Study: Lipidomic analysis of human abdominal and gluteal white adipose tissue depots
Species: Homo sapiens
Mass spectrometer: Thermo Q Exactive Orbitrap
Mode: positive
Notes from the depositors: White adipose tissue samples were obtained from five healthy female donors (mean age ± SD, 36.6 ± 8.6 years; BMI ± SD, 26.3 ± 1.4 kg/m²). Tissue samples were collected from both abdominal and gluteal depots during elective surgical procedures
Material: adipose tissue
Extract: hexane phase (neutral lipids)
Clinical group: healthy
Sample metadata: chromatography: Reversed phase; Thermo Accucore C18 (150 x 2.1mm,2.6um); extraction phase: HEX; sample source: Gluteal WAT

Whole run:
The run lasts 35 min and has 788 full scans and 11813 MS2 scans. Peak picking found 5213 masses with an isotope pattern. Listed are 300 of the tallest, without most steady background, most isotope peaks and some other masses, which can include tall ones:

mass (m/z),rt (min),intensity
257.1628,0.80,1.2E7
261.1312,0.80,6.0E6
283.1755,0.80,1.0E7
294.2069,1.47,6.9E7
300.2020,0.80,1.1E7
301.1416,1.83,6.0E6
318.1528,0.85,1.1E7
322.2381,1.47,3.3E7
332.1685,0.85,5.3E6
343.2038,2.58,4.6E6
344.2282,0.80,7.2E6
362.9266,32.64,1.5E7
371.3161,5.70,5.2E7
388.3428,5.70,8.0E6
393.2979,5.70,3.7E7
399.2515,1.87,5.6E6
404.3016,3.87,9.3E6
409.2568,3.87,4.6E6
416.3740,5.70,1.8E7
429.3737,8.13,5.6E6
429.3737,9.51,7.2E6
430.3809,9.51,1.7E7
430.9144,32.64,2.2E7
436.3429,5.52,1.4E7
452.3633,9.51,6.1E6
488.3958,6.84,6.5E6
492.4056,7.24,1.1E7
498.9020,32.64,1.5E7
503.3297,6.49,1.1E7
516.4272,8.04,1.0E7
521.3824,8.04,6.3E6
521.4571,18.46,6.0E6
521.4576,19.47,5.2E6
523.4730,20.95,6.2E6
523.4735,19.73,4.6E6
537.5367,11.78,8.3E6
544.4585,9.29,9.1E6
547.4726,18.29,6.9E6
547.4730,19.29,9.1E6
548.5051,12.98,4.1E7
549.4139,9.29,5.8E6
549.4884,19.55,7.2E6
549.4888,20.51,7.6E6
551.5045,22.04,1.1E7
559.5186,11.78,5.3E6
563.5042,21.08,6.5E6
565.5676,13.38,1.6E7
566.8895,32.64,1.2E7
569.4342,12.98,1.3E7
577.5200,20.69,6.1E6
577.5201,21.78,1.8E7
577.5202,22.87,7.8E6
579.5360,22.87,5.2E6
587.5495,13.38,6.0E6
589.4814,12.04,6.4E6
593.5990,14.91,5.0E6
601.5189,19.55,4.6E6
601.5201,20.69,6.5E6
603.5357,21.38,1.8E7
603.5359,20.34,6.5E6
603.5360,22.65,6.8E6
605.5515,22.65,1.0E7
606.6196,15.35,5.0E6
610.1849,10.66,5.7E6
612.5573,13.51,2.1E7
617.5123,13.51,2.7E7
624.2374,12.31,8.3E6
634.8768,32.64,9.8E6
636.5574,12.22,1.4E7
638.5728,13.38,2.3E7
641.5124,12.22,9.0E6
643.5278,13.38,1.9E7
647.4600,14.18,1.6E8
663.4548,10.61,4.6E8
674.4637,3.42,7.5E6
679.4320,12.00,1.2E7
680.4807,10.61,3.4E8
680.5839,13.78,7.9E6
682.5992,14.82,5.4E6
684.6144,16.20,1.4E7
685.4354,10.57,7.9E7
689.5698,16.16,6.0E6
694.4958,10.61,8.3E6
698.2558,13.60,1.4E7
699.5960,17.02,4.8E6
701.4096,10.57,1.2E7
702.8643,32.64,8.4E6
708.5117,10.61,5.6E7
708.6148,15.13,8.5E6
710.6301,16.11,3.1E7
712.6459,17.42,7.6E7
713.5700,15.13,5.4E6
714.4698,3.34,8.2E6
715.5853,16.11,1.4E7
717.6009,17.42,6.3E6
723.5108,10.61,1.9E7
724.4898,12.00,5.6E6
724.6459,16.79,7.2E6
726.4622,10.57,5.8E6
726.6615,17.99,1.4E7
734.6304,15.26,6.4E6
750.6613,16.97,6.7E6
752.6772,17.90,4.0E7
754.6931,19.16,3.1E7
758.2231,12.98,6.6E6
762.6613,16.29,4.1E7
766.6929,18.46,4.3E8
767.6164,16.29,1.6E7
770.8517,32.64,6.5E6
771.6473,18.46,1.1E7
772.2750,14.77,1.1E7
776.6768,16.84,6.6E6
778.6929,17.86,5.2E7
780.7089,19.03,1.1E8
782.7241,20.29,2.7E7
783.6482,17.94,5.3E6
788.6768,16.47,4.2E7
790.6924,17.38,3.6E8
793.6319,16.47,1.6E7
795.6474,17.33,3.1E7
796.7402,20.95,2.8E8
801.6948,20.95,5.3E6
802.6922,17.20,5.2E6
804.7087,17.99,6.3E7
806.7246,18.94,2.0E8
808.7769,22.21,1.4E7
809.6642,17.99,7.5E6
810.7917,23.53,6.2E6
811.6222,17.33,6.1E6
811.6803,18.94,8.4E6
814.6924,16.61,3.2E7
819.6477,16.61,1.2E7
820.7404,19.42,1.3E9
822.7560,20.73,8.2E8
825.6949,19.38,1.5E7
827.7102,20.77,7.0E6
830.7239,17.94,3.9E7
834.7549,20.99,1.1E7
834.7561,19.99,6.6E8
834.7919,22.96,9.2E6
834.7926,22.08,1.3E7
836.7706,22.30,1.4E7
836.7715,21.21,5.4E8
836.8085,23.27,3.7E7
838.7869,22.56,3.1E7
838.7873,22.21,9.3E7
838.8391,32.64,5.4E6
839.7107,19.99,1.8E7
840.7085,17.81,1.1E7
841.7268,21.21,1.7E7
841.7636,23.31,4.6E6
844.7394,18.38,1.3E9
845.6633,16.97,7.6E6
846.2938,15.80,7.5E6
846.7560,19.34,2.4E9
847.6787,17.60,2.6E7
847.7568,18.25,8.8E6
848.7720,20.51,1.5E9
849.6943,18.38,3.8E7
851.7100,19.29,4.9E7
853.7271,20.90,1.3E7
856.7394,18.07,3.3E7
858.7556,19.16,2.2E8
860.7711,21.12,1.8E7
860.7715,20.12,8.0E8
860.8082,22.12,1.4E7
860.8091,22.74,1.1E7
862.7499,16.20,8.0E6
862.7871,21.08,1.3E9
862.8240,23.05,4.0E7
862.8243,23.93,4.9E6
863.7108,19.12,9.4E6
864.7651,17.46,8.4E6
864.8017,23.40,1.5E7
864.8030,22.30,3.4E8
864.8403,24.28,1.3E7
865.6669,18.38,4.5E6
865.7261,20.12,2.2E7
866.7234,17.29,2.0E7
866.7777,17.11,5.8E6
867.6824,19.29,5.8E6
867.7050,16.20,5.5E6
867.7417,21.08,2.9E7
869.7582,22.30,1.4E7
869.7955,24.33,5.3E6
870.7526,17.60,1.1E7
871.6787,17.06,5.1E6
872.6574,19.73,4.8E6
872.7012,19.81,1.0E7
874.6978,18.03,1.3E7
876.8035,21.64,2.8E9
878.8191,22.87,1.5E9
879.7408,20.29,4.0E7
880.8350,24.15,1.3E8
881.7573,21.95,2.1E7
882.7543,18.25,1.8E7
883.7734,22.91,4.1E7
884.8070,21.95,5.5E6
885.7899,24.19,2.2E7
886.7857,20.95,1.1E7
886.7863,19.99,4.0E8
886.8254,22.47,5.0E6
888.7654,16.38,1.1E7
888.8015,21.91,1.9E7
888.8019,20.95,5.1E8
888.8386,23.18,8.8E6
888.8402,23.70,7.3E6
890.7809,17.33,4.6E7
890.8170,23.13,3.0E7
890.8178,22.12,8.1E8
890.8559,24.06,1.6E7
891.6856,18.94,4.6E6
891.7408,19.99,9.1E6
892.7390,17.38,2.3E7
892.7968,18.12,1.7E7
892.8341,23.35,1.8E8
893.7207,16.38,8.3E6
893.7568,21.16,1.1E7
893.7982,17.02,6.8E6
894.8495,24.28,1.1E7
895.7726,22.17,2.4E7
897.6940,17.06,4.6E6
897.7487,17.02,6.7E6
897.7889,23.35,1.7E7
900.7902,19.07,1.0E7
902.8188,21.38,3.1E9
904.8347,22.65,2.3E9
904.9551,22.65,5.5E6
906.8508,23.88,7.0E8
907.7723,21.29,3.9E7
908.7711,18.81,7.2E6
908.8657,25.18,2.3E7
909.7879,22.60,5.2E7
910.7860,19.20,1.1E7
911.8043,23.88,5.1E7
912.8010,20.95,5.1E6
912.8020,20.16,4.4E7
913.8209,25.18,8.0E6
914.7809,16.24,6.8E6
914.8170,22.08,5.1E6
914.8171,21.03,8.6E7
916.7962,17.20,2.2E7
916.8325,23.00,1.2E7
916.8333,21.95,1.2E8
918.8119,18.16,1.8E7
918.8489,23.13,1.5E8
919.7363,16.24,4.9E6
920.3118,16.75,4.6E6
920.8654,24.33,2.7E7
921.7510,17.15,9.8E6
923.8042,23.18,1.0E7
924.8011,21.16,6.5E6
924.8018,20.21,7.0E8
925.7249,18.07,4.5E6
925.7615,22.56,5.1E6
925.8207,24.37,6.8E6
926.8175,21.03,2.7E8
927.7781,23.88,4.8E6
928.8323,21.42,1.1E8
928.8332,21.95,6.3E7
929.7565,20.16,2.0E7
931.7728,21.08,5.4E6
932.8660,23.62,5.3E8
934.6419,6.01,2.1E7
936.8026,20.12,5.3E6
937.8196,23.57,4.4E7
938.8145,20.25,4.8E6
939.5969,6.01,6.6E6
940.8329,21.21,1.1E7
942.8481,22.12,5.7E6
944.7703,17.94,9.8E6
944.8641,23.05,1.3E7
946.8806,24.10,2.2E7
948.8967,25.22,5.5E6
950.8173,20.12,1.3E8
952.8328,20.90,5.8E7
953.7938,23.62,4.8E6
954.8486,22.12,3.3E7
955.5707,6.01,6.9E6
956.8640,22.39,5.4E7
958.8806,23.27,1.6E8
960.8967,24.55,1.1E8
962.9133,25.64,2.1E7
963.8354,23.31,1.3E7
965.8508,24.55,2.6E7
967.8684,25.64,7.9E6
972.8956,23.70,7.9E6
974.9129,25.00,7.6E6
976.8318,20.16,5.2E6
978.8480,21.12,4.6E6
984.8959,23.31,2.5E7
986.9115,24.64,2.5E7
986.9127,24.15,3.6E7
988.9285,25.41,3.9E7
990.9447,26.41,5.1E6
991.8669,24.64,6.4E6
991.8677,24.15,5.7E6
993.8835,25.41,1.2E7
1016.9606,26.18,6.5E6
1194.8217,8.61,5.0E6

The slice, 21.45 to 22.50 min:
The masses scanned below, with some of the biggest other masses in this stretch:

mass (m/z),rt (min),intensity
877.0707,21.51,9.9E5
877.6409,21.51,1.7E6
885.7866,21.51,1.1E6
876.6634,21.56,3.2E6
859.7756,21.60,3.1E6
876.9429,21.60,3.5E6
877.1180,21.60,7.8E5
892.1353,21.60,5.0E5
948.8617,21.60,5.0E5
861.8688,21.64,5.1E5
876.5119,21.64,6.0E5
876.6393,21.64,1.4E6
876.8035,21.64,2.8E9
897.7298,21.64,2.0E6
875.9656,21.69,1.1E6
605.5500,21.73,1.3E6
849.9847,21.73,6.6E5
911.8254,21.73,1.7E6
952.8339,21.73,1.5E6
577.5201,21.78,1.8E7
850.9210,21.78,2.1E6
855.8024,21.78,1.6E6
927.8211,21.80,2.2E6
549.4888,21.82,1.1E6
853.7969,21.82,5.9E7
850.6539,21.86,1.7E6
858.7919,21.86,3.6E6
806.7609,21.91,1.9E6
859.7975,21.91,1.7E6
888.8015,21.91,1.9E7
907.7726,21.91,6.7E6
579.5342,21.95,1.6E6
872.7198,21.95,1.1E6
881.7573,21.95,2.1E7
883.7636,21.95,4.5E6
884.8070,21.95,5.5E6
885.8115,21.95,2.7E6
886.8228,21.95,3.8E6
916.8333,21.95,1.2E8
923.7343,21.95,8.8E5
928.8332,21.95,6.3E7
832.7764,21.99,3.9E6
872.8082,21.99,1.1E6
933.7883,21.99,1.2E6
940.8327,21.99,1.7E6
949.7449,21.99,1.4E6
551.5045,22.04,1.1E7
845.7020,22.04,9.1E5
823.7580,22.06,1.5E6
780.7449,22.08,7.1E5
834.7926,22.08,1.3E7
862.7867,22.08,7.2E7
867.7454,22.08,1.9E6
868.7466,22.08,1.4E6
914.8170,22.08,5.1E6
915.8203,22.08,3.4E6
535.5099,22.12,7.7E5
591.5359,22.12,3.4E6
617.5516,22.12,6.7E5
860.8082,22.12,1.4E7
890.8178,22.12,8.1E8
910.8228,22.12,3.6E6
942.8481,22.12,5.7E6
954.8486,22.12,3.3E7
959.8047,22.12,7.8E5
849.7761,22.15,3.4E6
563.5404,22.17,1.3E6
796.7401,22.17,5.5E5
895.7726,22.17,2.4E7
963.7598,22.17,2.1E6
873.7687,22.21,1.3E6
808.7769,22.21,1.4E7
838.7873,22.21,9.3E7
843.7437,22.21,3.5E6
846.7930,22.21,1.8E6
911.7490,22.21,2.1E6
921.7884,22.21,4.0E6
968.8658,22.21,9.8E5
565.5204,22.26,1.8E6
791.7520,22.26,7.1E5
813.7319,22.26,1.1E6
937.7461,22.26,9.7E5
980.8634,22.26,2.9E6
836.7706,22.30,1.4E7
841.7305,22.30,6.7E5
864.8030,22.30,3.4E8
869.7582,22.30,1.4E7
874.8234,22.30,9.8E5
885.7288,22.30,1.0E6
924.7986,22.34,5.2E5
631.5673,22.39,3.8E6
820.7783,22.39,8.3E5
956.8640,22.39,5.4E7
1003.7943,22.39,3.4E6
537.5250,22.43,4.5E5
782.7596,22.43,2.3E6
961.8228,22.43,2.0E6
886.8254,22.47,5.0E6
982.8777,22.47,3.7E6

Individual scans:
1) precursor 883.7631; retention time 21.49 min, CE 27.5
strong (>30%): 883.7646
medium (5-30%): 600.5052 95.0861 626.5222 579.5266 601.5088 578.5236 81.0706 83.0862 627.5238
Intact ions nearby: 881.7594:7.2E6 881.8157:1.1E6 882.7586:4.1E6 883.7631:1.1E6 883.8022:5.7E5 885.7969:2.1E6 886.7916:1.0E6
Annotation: Ion formula probably C55H102NaO6+. What was isolated is the M+2 isotope of that ion.

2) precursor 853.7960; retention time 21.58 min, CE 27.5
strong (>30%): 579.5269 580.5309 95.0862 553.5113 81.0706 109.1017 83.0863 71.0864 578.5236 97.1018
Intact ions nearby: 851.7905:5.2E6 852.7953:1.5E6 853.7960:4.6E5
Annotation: Composition C52H105N2O6+; not identified further. Another ion of the same compound would help confirm this.
Peaks:
m/z 580.5309 C36H70NO4+
m/z 109.1017 C8H13+
m/z 97.1018 C7H13+
m/z 95.0862 C7H11+
m/z 83.0863 C6H11+
m/z 81.0706 C6H9+
m/z 71.0864 C5H11+

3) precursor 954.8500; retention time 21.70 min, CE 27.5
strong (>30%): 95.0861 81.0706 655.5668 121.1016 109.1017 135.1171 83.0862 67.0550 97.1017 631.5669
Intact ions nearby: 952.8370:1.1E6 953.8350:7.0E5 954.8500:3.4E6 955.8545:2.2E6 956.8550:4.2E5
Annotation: Lipid: TG 58:5 (C61H108O6, [M+NH4]+).
Peaks:
m/z 655.5668 C43H75O4+
m/z 631.5669 C41H75O4+
m/z 109.1017 C8H13+
m/z 97.1017 C7H13+
m/z 95.0861 C7H11+
m/z 83.0862 C6H11+
m/z 81.0706 C6H9+
m/z 67.0550 C5H7+

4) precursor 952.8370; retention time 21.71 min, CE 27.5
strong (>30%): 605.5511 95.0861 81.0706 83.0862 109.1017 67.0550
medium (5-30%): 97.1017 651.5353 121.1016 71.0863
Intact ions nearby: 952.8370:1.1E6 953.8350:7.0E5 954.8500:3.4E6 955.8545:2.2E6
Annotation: [M+NH4]+ of TG 58:6, C61H106O6 (rule-based lipid annotation).
Peaks:
m/z 605.5511 C39H73O4+
m/z 109.1017 C8H13+
m/z 97.1017 C7H13+
m/z 95.0861 C7H11+
m/z 83.0862 C6H11+
m/z 81.0706 C6H9+
m/z 71.0863 C5H11+
m/z 67.0550 C5H7+

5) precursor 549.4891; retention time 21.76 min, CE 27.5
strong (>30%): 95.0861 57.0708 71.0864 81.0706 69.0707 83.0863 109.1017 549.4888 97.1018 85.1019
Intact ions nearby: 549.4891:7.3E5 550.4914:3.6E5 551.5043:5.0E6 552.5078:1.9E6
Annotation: Ion C35H65O4+, likely [M+H-H2O]+ of C35H66O5; structure open.
Peaks:
m/z 549.4888 C35H65O4+ precursor
m/z 109.1017 C8H13+
m/z 97.1018 C7H13+
m/z 95.0861 C7H11+
m/z 85.1019 C6H13+
m/z 83.0863 C6H11+
m/z 81.0706 C6H9+
m/z 71.0864 C5H11+
m/z 69.0707 C5H9+
m/z 57.0708 C4H9+

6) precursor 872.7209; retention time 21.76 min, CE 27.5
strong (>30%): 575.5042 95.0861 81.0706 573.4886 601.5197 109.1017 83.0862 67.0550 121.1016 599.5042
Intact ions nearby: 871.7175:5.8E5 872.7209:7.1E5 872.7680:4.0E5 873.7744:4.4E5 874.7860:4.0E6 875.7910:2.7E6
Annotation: By mass alone: 109.1017 C8H13+, 95.0861 C7H11+, 83.0862 C6H11+, 81.0706 C6H9+, 67.0550 C5H7+.

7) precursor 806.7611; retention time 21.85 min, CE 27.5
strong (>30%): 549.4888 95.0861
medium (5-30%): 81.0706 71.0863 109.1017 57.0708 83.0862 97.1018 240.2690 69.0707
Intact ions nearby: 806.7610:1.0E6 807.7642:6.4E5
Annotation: Ion C51H100NO5+, likely [M+NH4]+ of C51H96O5; structure open. Class: Glycerolipids.
Peaks:
m/z 549.4888 C35H65O4+
m/z 240.2690 C16H34N+
m/z 109.1017 C8H13+
m/z 97.1018 C7H13+
m/z 95.0861 C7H11+
m/z 83.0862 C6H11+
m/z 81.0706 C6H9+
m/z 71.0863 C5H11+
m/z 69.0707 C5H9+
m/z 57.0708 C4H9+

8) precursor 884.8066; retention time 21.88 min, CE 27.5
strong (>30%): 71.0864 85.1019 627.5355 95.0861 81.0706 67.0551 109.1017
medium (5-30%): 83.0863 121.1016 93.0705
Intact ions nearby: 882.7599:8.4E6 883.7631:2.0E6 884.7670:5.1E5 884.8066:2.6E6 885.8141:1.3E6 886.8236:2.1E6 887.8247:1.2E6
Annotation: Ion formula probably C57H106NO5+.
Peaks:
m/z 627.5355 C41H71O4+
m/z 109.1017 C8H13+
m/z 95.0861 C7H11+
m/z 93.0705 C7H9+
m/z 85.1019 C6H13+
m/z 83.0863 C6H11+
m/z 81.0706 C6H9+
m/z 71.0864 C5H11+
m/z 67.0551 C5H7+

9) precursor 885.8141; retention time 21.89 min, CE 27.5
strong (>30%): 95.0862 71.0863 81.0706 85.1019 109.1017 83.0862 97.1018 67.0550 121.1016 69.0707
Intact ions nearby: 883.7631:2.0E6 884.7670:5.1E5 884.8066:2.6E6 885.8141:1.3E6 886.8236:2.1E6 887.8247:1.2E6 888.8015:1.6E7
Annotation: Ion formula probably C57H106NO5+.

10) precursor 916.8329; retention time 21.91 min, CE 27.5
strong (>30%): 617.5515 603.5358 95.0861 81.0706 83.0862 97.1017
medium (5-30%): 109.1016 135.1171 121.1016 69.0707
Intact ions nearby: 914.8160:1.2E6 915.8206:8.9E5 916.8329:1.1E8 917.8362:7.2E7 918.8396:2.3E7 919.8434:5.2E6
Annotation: [M+NH4]+ of TG 55:3, C58H106O6 (rule-based lipid annotation). Sum composition; the individual chains are not resolved.
Peaks:
m/z 617.5515 C40H73O4+
m/z 603.5358 C39H71O4+
m/z 109.1016 C8H13+
m/z 97.1017 C7H13+
m/z 95.0861 C7H11+
m/z 83.0862 C6H11+
m/z 81.0706 C6H9+
m/z 69.0707 C5H9+

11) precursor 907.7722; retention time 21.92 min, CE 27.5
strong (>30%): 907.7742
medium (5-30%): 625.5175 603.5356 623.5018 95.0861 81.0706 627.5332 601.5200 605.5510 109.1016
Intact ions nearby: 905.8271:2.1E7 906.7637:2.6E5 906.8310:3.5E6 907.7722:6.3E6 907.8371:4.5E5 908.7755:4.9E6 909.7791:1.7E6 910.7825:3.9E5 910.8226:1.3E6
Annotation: Ion C57H104NaO6+, likely [M+Na]+ of C57H104O6; structure open. Class: Glycerolipids.
Peaks:
m/z 907.7742 C57H104NaO6+ precursor
m/z 627.5332 C39H72NaO4+
m/z 625.5175 C39H70NaO4+
m/z 623.5018 C39H68NaO4+
m/z 109.1016 C8H13+
m/z 95.0861 C7H11+
m/z 81.0706 C6H9+

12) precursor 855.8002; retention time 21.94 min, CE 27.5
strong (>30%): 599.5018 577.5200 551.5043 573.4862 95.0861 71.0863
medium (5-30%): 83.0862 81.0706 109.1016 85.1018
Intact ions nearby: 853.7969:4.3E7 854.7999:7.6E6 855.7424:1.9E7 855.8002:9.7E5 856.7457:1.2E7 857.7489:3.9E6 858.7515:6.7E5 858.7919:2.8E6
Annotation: By mass alone: 109.1016 C8H13+, 95.0861 C7H11+, 85.1018 C6H13+, 83.0862 C6H11+, 81.0706 C6H9+, 71.0863 C5H11+. The spectrum may be mixed.

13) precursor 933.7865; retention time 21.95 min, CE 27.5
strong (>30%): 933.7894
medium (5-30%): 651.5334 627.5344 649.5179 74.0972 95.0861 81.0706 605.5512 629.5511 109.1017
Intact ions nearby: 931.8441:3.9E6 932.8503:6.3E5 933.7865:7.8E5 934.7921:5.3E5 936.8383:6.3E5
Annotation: Ion formula probably C59H106NaO6+.
Peaks:
m/z 933.7894 C59H106NaO6+ precursor
m/z 651.5334 C41H72NaO4+
m/z 649.5179 C41H70NaO4+
m/z 627.5344 C39H72NaO4+
m/z 109.1017 C8H13+
m/z 95.0861 C7H11+
m/z 81.0706 C6H9+

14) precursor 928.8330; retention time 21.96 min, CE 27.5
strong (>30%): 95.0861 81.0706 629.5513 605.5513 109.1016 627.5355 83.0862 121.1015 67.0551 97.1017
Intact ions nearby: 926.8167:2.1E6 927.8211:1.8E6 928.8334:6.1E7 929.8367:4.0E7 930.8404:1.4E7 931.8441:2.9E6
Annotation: [M+NH4]+ of TG 56:4, C59H106O6 (rule-based lipid annotation).
Peaks:
m/z 629.5513 C41H73O4+
m/z 627.5355 C41H71O4+
m/z 605.5513 C39H73O4+
m/z 109.1016 C8H13+
m/z 97.1017 C7H13+
m/z 95.0861 C7H11+
m/z 83.0862 C6H11+
m/z 81.0706 C6H9+
m/z 67.0551 C5H7+

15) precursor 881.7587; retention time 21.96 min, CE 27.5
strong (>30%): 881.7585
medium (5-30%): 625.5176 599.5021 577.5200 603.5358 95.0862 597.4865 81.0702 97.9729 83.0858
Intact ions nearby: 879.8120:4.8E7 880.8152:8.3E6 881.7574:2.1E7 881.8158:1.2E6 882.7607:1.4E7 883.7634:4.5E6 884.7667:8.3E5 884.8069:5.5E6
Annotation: Ion C55H102NaO6+, likely [M+Na]+ of C55H102O6; structure open. Class: Glycerolipids.
Peaks:
m/z 881.7585 C55H102NaO6+ precursor
m/z 625.5176 C39H70NaO4+
m/z 599.5021 C37H68NaO4+
m/z 597.4865 C37H66NaO4+
m/z 95.0862 C7H11+
m/z 83.0858 C6H11+
m/z 81.0702 C6H9+

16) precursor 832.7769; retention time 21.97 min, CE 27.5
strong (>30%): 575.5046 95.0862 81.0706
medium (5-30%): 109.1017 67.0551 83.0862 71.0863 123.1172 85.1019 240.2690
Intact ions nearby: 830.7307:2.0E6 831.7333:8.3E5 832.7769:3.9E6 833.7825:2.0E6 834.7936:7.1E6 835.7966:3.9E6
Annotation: Ion formula probably C53H102NO5+.
Peaks:
m/z 575.5046 C37H67O4+
m/z 240.2690 C16H34N+
m/z 109.1017 C8H13+
m/z 95.0862 C7H11+
m/z 85.1019 C6H13+
m/z 83.0862 C6H11+
m/z 81.0706 C6H9+
m/z 71.0863 C5H11+
m/z 67.0551 C5H7+

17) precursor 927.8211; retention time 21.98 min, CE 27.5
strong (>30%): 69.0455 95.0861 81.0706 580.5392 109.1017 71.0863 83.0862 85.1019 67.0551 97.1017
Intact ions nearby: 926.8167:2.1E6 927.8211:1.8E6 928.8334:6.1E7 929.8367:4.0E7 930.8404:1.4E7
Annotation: Composition C59H108NO6+; not identified further. Class: Glycerolipids. What was isolated is the M+1 isotope of that ion.

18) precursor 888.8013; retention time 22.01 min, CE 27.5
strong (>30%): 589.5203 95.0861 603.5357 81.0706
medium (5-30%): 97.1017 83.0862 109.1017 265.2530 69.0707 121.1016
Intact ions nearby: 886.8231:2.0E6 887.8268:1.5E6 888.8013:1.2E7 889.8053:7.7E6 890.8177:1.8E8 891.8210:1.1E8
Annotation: [M+NH4]+ of TG 53:3, C56H102O6 (rule-based lipid annotation).
Peaks:
m/z 603.5357 C39H71O4+
m/z 589.5203 C38H69O4+
m/z 265.2530 C18H33O+
m/z 109.1017 C8H13+
m/z 97.1017 C7H13+
m/z 95.0861 C7H11+
m/z 83.0862 C6H11+
m/z 81.0706 C6H9+
m/z 69.0707 C5H9+

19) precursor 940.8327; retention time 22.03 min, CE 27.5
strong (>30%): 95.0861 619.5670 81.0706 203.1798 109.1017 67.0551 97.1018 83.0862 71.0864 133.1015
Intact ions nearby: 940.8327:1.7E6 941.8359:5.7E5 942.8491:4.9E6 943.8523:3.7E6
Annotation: Composition C60H110NO6+; not identified further. Class: Glycerolipids.
Peaks:
m/z 619.5670 C40H75O4+
m/z 203.1798 C15H23+
m/z 133.1015 C10H13+
m/z 109.1017 C8H13+
m/z 97.1018 C7H13+
m/z 95.0861 C7H11+
m/z 83.0862 C6H11+
m/z 81.0706 C6H9+
m/z 71.0864 C5H11+
m/z 67.0551 C5H7+

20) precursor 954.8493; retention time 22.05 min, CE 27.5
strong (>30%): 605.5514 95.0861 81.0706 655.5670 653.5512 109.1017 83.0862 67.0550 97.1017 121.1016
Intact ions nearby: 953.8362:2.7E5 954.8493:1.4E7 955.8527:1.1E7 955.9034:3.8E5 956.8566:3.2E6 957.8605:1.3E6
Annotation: Level 3: TG 58:5 | C61H108O6 | [M+NH4]+.
Peaks:
m/z 655.5670 C43H75O4+
m/z 653.5512 C43H73O4+
m/z 605.5514 C39H73O4+
m/z 109.1017 C8H13+
m/z 97.1017 C7H13+
m/z 95.0861 C7H11+
m/z 83.0862 C6H11+
m/z 81.0706 C6H9+
m/z 67.0550 C5H7+

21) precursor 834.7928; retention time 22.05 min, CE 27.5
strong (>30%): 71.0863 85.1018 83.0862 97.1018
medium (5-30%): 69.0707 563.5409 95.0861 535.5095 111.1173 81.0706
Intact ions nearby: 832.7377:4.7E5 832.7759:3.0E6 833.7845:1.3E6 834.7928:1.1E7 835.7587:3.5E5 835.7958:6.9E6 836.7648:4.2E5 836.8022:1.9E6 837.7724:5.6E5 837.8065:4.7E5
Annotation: Ion C53H104NO5+, likely [M+NH4]+ of C53H100O5; structure open. Class: Glycerolipids.
Peaks:
m/z 563.5409 C37H71O3+
m/z 535.5095 C35H67O3+
m/z 111.1173 C8H15+
m/z 97.1018 C7H13+
m/z 95.0861 C7H11+
m/z 85.1018 C6H13+
m/z 83.0862 C6H11+
m/z 81.0706 C6H9+
m/z 71.0863 C5H11+
m/z 69.0707 C5H9+

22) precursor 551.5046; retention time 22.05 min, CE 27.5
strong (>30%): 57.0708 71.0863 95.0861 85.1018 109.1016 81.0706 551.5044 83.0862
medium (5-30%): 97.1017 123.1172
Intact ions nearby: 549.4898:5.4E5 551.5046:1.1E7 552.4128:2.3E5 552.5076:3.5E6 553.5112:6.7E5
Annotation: Composition C35H67O4+; not identified further. Class: Glycerolipids.
Peaks:
m/z 551.5044 C35H67O4+ precursor
m/z 109.1016 C8H13+
m/z 97.1017 C7H13+
m/z 95.0861 C7H11+
m/z 85.1018 C6H13+
m/z 83.0862 C6H11+
m/z 81.0706 C6H9+
m/z 71.0863 C5H11+
m/z 57.0708 C4H9+

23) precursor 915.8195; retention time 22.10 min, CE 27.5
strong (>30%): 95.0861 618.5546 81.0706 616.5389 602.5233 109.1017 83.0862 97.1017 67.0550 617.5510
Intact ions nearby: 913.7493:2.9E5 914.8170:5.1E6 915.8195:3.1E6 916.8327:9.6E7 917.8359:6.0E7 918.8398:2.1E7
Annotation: Ion formula probably C58H108NO6+.

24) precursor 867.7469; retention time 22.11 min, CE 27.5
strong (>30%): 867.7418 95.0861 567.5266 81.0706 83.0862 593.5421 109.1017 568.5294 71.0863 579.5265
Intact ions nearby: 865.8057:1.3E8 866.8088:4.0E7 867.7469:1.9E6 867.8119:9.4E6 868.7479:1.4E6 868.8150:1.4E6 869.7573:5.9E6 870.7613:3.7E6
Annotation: Ion formula probably C54H100NaO6+. The spectrum may be mixed.
Peaks:
m/z 867.7418 C54H100NaO6+ precursor
m/z 109.1017 C8H13+
m/z 95.0861 C7H11+
m/z 83.0862 C6H11+
m/z 81.0706 C6H9+
m/z 71.0863 C5H11+

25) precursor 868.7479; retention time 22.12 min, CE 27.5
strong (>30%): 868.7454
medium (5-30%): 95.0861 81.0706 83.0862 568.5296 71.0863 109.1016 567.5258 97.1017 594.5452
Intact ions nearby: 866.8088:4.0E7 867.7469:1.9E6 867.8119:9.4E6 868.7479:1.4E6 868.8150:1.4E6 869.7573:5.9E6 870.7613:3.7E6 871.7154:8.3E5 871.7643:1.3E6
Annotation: By mass alone: 109.1016 C8H13+, 97.1017 C7H13+, 95.0861 C7H11+, 83.0862 C6H11+, 81.0706 C6H9+, 71.0863 C5H11+. The spectrum may be mixed.

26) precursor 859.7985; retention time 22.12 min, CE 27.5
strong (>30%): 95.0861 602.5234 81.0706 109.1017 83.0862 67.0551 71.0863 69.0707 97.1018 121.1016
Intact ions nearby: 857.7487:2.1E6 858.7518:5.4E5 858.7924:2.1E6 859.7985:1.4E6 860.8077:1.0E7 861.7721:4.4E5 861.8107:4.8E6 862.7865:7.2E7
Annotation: Ion formula probably C55H104NO5+.

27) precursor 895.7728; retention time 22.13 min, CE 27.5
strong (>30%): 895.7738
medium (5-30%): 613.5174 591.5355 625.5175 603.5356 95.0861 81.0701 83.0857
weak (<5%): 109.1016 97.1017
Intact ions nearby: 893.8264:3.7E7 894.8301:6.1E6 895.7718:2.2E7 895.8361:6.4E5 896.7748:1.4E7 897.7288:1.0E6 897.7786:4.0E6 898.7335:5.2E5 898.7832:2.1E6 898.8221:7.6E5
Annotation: Ion C56H104NaO6+, likely [M+Na]+ of C56H104O6; structure open. Class: Glycerolipids.
Peaks:
m/z 895.7738 C56H104NaO6+ precursor
m/z 625.5175 C39H70NaO4+
m/z 613.5174 C38H70NaO4+
m/z 109.1016 C8H13+
m/z 97.1017 C7H13+
m/z 95.0861 C7H11+
m/z 83.0857 C6H11+
m/z 81.0701 C6H9+

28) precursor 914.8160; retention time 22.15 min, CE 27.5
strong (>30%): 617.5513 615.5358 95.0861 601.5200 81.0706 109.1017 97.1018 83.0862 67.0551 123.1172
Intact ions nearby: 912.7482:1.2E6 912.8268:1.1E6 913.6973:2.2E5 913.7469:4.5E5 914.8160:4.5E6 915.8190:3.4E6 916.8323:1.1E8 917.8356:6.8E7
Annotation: Lipid: TG 55:4 (C58H104O6, [M+NH4]+).
Peaks:
m/z 617.5513 C40H73O4+
m/z 615.5358 C40H71O4+
m/z 601.5200 C39H69O4+
m/z 109.1017 C8H13+
m/z 97.1018 C7H13+
m/z 95.0861 C7H11+
m/z 83.0862 C6H11+
m/z 81.0706 C6H9+
m/z 67.0551 C5H7+

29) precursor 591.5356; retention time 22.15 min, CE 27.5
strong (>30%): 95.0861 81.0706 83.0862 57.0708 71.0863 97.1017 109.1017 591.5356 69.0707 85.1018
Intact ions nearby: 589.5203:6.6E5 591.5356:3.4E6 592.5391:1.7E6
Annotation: Comes out with scan 27, which has this ion among its fragments, so it may be a piece broken off in the ion source. From this scan alone: Composition C38H71O4+; not identified further.
Peaks:
m/z 591.5356 C38H71O4+ precursor
m/z 109.1017 C8H13+
m/z 97.1017 C7H13+
m/z 95.0861 C7H11+
m/z 85.1018 C6H13+
m/z 83.0862 C6H11+
m/z 81.0706 C6H9+
m/z 71.0863 C5H11+
m/z 69.0707 C5H9+
m/z 57.0708 C4H9+

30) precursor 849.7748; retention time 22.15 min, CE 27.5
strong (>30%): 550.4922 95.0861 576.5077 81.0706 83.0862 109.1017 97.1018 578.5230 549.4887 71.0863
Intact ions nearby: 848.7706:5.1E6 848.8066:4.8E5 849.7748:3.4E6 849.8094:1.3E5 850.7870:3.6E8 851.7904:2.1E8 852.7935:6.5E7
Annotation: Composition C53H102NO6+; not identified further. What was isolated is the M+1 isotope of that ion.

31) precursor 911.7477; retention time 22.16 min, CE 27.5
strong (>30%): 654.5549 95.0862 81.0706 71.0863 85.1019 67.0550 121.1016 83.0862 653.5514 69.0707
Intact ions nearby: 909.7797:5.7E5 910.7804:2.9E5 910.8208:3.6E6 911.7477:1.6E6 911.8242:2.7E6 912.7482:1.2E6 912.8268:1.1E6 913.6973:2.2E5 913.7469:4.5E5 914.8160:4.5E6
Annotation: Comes out with scan 27, and the two masses fit one molecule, C56H104O6, as [M+Na]+ there and [M+K]+ here. That would make the ion C56H104KO6+.
Peaks:
m/z 653.5514 C38H78KO5+
m/z 95.0862 C7H11+
m/z 85.1019 C6H13+
m/z 83.0862 C6H11+
m/z 81.0706 C6H9+
m/z 71.0863 C5H11+
m/z 69.0707 C5H9+
m/z 67.0550 C5H7+

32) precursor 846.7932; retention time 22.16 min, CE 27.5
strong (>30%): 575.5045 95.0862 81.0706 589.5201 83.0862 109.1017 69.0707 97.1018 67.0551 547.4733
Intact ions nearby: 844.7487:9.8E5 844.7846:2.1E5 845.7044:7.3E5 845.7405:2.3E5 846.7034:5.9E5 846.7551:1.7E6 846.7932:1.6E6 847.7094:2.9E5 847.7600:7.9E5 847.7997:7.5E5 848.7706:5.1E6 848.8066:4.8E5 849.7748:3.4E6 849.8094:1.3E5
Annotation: Composition C54H104NO5+; not identified further. Another ion of the same compound would help confirm this.
Peaks:
m/z 589.5201 C38H69O4+
m/z 575.5045 C37H67O4+
m/z 547.4733 C35H63O4+
m/z 109.1017 C8H13+
m/z 97.1018 C7H13+
m/z 95.0862 C7H11+
m/z 83.0862 C6H11+
m/z 81.0706 C6H9+
m/z 69.0707 C5H9+
m/z 67.0551 C5H7+

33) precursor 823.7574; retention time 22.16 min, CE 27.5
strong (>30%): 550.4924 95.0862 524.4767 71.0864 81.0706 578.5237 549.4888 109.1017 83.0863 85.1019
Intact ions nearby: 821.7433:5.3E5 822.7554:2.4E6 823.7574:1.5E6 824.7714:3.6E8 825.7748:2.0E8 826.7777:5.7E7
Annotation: Composition C51H100NO6+; not identified further. Class: Glycerolipids. What was isolated is the M+1 isotope of that ion.

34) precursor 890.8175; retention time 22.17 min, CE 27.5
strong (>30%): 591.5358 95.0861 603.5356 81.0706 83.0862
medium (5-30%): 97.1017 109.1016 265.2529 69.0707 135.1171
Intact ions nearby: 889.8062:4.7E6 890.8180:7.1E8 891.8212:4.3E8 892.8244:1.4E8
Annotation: Comes out with scan 27, and together they fit one molecule, C56H104O6, as [M+Na]+ there and [M+NH4]+ here. triacylglycerol; TG 53:2; C56H104O6; [M+NH4]+. Only the total of carbons and double bonds is known.
Peaks:
m/z 603.5356 C39H71O4+
m/z 591.5358 C38H71O4+
m/z 265.2529 C18H33O+
m/z 109.1016 C8H13+
m/z 97.1017 C7H13+
m/z 95.0861 C7H11+
m/z 83.0862 C6H11+
m/z 81.0706 C6H9+
m/z 69.0707 C5H9+

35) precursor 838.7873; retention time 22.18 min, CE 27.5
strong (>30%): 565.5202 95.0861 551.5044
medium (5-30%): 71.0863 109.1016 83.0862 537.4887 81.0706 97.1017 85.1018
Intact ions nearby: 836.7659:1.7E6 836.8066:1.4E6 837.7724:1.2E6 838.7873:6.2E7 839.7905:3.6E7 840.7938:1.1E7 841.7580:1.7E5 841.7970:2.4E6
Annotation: triacylglycerol; TG 49:0; C52H100O6; [M+NH4]+.
Peaks:
m/z 565.5202 C36H69O4+
m/z 551.5044 C35H67O4+
m/z 537.4887 C34H65O4+
m/z 109.1016 C8H13+
m/z 97.1017 C7H13+
m/z 95.0861 C7H11+
m/z 85.1018 C6H13+
m/z 83.0862 C6H11+
m/z 81.0706 C6H9+
m/z 71.0863 C5H11+

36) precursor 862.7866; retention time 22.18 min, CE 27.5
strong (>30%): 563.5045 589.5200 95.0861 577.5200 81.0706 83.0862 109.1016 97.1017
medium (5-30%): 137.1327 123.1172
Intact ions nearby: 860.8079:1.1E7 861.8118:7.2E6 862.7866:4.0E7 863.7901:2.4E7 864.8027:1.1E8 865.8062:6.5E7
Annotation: [M+NH4]+ of TG 51:2, C54H100O6 (rule-based lipid annotation).
Peaks:
m/z 589.5200 C38H69O4+
m/z 577.5200 C37H69O4+
m/z 563.5045 C36H67O4+
m/z 137.1327 C10H17+
m/z 109.1016 C8H13+
m/z 97.1017 C7H13+
m/z 95.0861 C7H11+
m/z 83.0862 C6H11+
m/z 81.0706 C6H9+

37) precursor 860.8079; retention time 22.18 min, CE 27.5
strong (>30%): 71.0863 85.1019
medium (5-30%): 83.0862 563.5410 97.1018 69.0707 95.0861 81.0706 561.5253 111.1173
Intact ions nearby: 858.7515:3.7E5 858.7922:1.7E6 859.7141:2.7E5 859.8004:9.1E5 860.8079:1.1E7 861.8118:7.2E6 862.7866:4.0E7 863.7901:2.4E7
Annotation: Ion C55H106NO5+, likely [M+NH4]+ of C55H102O5; structure open. Class: Glycerolipids.
Peaks:
m/z 563.5410 C37H71O3+
m/z 561.5253 C37H69O3+
m/z 111.1173 C8H15+
m/z 97.1018 C7H13+
m/z 95.0861 C7H11+
m/z 85.1019 C6H13+
m/z 83.0862 C6H11+
m/z 81.0706 C6H9+
m/z 71.0863 C5H11+
m/z 69.0707 C5H9+

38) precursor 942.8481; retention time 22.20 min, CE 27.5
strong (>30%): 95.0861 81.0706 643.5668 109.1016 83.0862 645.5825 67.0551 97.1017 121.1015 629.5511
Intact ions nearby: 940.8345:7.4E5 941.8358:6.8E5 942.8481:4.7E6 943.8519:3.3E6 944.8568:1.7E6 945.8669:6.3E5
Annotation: Lipid: TG 57:4 (C60H108O6, [M+NH4]+).
Peaks:
m/z 645.5825 C42H77O4+
m/z 643.5668 C42H75O4+
m/z 629.5511 C41H73O4+
m/z 109.1016 C8H13+
m/z 97.1017 C7H13+
m/z 95.0861 C7H11+
m/z 83.0862 C6H11+
m/z 81.0706 C6H9+
m/z 67.0551 C5H7+

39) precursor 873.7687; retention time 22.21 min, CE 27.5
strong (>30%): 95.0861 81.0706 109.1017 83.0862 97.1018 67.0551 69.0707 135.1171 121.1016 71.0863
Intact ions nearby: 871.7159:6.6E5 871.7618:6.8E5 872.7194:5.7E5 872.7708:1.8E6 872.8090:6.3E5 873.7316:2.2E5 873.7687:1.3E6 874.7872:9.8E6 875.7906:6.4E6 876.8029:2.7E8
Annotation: By mass alone: 109.1017 C8H13+, 97.1018 C7H13+, 95.0861 C7H11+, 83.0862 C6H11+, 81.0706 C6H9+, 71.0863 C5H11+, 69.0707 C5H9+, 67.0551 C5H7+.

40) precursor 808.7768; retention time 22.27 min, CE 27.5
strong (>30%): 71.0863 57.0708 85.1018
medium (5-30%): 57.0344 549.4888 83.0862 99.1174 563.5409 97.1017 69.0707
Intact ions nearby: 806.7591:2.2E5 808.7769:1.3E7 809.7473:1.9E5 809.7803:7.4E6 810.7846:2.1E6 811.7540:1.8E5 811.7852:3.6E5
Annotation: Ion C51H102NO5+, likely [M+NH4]+ of C51H98O5; structure open.
Peaks:
m/z 563.5409 C37H71O3+
m/z 99.1174 C7H15+
m/z 97.1017 C7H13+
m/z 85.1018 C6H13+
m/z 83.0862 C6H11+
m/z 71.0863 C5H11+
m/z 69.0707 C5H9+
m/z 57.0708 C4H9+
m/z 57.0344 C3H5O+

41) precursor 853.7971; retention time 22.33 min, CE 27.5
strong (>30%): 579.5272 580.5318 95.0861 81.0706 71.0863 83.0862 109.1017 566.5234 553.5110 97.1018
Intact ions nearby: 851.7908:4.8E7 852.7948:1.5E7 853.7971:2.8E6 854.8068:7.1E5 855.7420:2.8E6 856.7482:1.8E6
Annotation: Composition C52H105N2O6+; not identified further. Another ion of the same compound would help confirm this.
Peaks:
m/z 580.5318 C36H70NO4+
m/z 109.1017 C8H13+
m/z 97.1018 C7H13+
m/z 95.0861 C7H11+
m/z 83.0862 C6H11+
m/z 81.0706 C6H9+
m/z 71.0863 C5H11+

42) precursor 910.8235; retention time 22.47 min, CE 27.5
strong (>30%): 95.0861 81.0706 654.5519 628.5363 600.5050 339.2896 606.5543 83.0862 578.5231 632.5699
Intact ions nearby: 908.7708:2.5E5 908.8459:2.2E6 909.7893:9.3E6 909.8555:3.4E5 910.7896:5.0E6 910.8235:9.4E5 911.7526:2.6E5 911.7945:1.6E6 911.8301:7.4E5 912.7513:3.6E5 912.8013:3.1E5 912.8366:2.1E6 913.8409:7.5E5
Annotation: Composition C59H108NO5+; not identified further. Another ion of the same compound would help confirm this.
Peaks:
m/z 95.0861 C7H11+
m/z 83.0862 C6H11+
m/z 81.0706 C6H9+

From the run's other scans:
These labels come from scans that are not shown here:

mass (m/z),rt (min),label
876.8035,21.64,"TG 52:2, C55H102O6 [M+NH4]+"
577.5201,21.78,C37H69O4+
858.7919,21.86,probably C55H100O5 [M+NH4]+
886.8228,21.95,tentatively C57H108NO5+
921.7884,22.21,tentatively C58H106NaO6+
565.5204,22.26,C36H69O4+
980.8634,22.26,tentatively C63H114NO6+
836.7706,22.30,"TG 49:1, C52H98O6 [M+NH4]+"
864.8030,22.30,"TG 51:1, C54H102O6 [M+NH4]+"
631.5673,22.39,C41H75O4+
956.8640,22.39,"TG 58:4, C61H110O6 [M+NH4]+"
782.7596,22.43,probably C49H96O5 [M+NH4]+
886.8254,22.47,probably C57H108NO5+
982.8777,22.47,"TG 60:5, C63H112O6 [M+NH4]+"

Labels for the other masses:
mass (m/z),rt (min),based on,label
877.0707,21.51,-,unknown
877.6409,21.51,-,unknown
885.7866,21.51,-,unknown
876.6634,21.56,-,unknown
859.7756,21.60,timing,probably [M+H]+ of the molecule that gives 876.8035 (TG 52:2)
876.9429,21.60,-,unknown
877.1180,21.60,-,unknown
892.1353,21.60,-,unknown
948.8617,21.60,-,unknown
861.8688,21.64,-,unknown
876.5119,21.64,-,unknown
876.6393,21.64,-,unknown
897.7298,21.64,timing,probably [M+K]+ of the molecule that gives 876.8035 (TG 52:2)
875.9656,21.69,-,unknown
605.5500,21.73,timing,probably an in-source fragment of the molecule that gives 952.8339 (TG 58:6)
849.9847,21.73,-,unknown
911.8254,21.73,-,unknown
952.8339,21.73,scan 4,"TG 58:6, C61H106O6 [M+NH4]+"
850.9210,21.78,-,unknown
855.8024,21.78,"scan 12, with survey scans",probably an isotope peak of 850.7878
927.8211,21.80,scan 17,perhaps an isotope peak of C59H108NO6+
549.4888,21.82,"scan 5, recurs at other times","probably C35H66O5 [M+H-H2O]+ (perhaps background, or a peak's tail)"
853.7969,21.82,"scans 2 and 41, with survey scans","probably an isotope peak of 850.7878, and not the ion that its scan alone suggests"
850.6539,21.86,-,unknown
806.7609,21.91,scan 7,probably C51H96O5 [M+NH4]+
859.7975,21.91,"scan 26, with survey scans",probably an isotope peak of 858.7919
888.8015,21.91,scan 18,"TG 53:3, C56H102O6 [M+NH4]+"
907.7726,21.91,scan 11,probably C57H104O6 [M+Na]+
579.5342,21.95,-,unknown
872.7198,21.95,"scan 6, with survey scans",probably an isotope peak of 871.7168
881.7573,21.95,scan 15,probably C55H102O6 [M+Na]+
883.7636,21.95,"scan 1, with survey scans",probably an isotope peak of 881.7573
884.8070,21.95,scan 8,tentatively C57H106NO5+
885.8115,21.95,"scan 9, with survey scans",probably an isotope peak of 884.8070
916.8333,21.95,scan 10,"TG 55:3, C58H106O6 [M+NH4]+"
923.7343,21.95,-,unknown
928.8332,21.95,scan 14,"TG 56:4, C59H106O6 [M+NH4]+"
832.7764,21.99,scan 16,tentatively C53H102NO5+
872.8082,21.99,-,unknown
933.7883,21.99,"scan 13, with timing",probably [M+Na]+ of the molecule that gives 928.8332 (TG 56:4)
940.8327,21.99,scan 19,C60H110NO6+
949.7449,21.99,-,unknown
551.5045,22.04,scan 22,C35H67O4+
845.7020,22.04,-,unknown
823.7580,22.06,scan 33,perhaps an isotope peak of C51H100NO6+
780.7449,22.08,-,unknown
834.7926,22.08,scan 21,probably C53H100O5 [M+NH4]+
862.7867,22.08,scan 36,"TG 51:2, C54H100O6 [M+NH4]+"
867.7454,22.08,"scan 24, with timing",probably [M+Na]+ of the molecule that gives 862.7867 (TG 51:2)
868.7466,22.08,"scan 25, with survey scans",probably an isotope peak of 867.7454
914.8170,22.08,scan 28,"TG 55:4, C58H104O6 [M+NH4]+"
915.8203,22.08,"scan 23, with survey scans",probably an isotope peak of 914.8170
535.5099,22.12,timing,probably an in-source fragment of the molecule that gives 834.7926 (C53H100O5)
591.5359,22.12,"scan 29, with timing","C38H71O4+, probably an in-source fragment of the molecule that gives 890.8178 (TG 53:2)"
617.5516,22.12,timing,probably an in-source fragment of the molecule that gives 914.8170 (TG 55:4)
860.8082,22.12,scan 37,probably C55H102O5 [M+NH4]+
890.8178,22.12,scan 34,"TG 53:2, C56H104O6 [M+NH4]+"
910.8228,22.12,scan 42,probably C59H108NO5+
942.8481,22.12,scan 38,"TG 57:4, C60H108O6 [M+NH4]+"
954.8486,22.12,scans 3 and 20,"TG 58:5, C61H108O6 [M+NH4]+"
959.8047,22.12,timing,probably [M+Na]+ of the molecule that gives 954.8486 (TG 58:5)
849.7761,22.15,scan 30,perhaps an isotope peak of C53H102NO6+
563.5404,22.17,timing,probably an in-source fragment of the molecule that gives 808.7769 (C51H98O5)
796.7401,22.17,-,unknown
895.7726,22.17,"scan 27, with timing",probably [M+Na]+ of the molecule that gives 890.8178 (TG 53:2)
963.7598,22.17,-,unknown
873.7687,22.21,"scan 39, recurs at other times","unknown (perhaps background, or a peak's tail)"
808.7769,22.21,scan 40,probably C51H98O5 [M+NH4]+
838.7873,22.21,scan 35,"TG 49:0, C52H100O6 [M+NH4]+"
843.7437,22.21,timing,probably [M+Na]+ of the molecule that gives 838.7873 (TG 49:0)
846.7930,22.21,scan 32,probably C54H104NO5+
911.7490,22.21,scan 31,probably C56H104KO6+ (the spectrum may be mixed)
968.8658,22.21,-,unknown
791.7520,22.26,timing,probably [M+H]+ of the molecule that gives 808.7769 (C51H98O5)
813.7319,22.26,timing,probably [M+Na]+ of the molecule that gives 808.7769 (C51H98O5)
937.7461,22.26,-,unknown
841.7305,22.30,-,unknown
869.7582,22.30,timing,probably [M+Na]+ of the molecule that gives 864.8030 (TG 51:1)
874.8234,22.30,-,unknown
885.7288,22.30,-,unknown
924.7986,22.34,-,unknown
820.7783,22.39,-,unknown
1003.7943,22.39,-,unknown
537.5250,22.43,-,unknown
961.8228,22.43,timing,probably [M+Na]+ of the molecule that gives 956.8640 (TG 58:4)

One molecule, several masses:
- At 21.64 min, 3 masses probably come from one molecule, TG 52:2 (C55H102O6): 876.8035 [M+NH4]+, 859.7756 [M+H]+ and 897.7298 [M+K]+.
- At 21.73 min, 2 masses probably come from one molecule, TG 58:6 (C61H106O6): 952.8339 [M+NH4]+ and 605.5500 fragment.
- At 21.95 min, 2 masses probably come from one molecule, TG 56:4 (C59H106O6): 928.8332 [M+NH4]+ and 933.7883 [M+Na]+.
- At 22.08 min, 2 masses probably come from one molecule, TG 51:2 (C54H100O6): 862.7867 [M+NH4]+ and 867.7454 [M+Na]+.
- At 22.08 min, 2 masses probably come from one molecule, TG 55:4 (C58H104O6): 914.8170 [M+NH4]+ and 617.5516 fragment.
- At 22.08 min, 2 masses probably come from one molecule, C53H100O5: 834.7926 [M+NH4]+ and 535.5099 fragment.
- At 22.12 min, 3 masses probably come from one molecule, TG 53:2 (C56H104O6): 890.8178 [M+NH4]+, 895.7726 [M+Na]+ and 591.5359 fragment.
- At 22.12 min, 2 masses probably come from one molecule, TG 58:5 (C61H108O6): 954.8486 [M+NH4]+ and 959.8047 [M+Na]+.
- At 22.21 min, 2 masses probably come from one molecule, TG 49:0 (C52H100O6): 838.7873 [M+NH4]+ and 843.7437 [M+Na]+.
- At 22.21 min, 4 masses probably come from one molecule, C51H98O5: 808.7769 [M+NH4]+, 791.7520 [M+H]+, 813.7319 [M+Na]+ and 563.5404 fragment.
- At 22.30 min, 2 masses probably come from one molecule, TG 51:1 (C54H102O6): 864.8030 [M+NH4]+ and 869.7582 [M+Na]+.
- At 22.39 min, 2 masses probably come from one molecule, TG 58:4 (C61H110O6): 956.8640 [M+NH4]+ and 961.8228 [M+Na]+.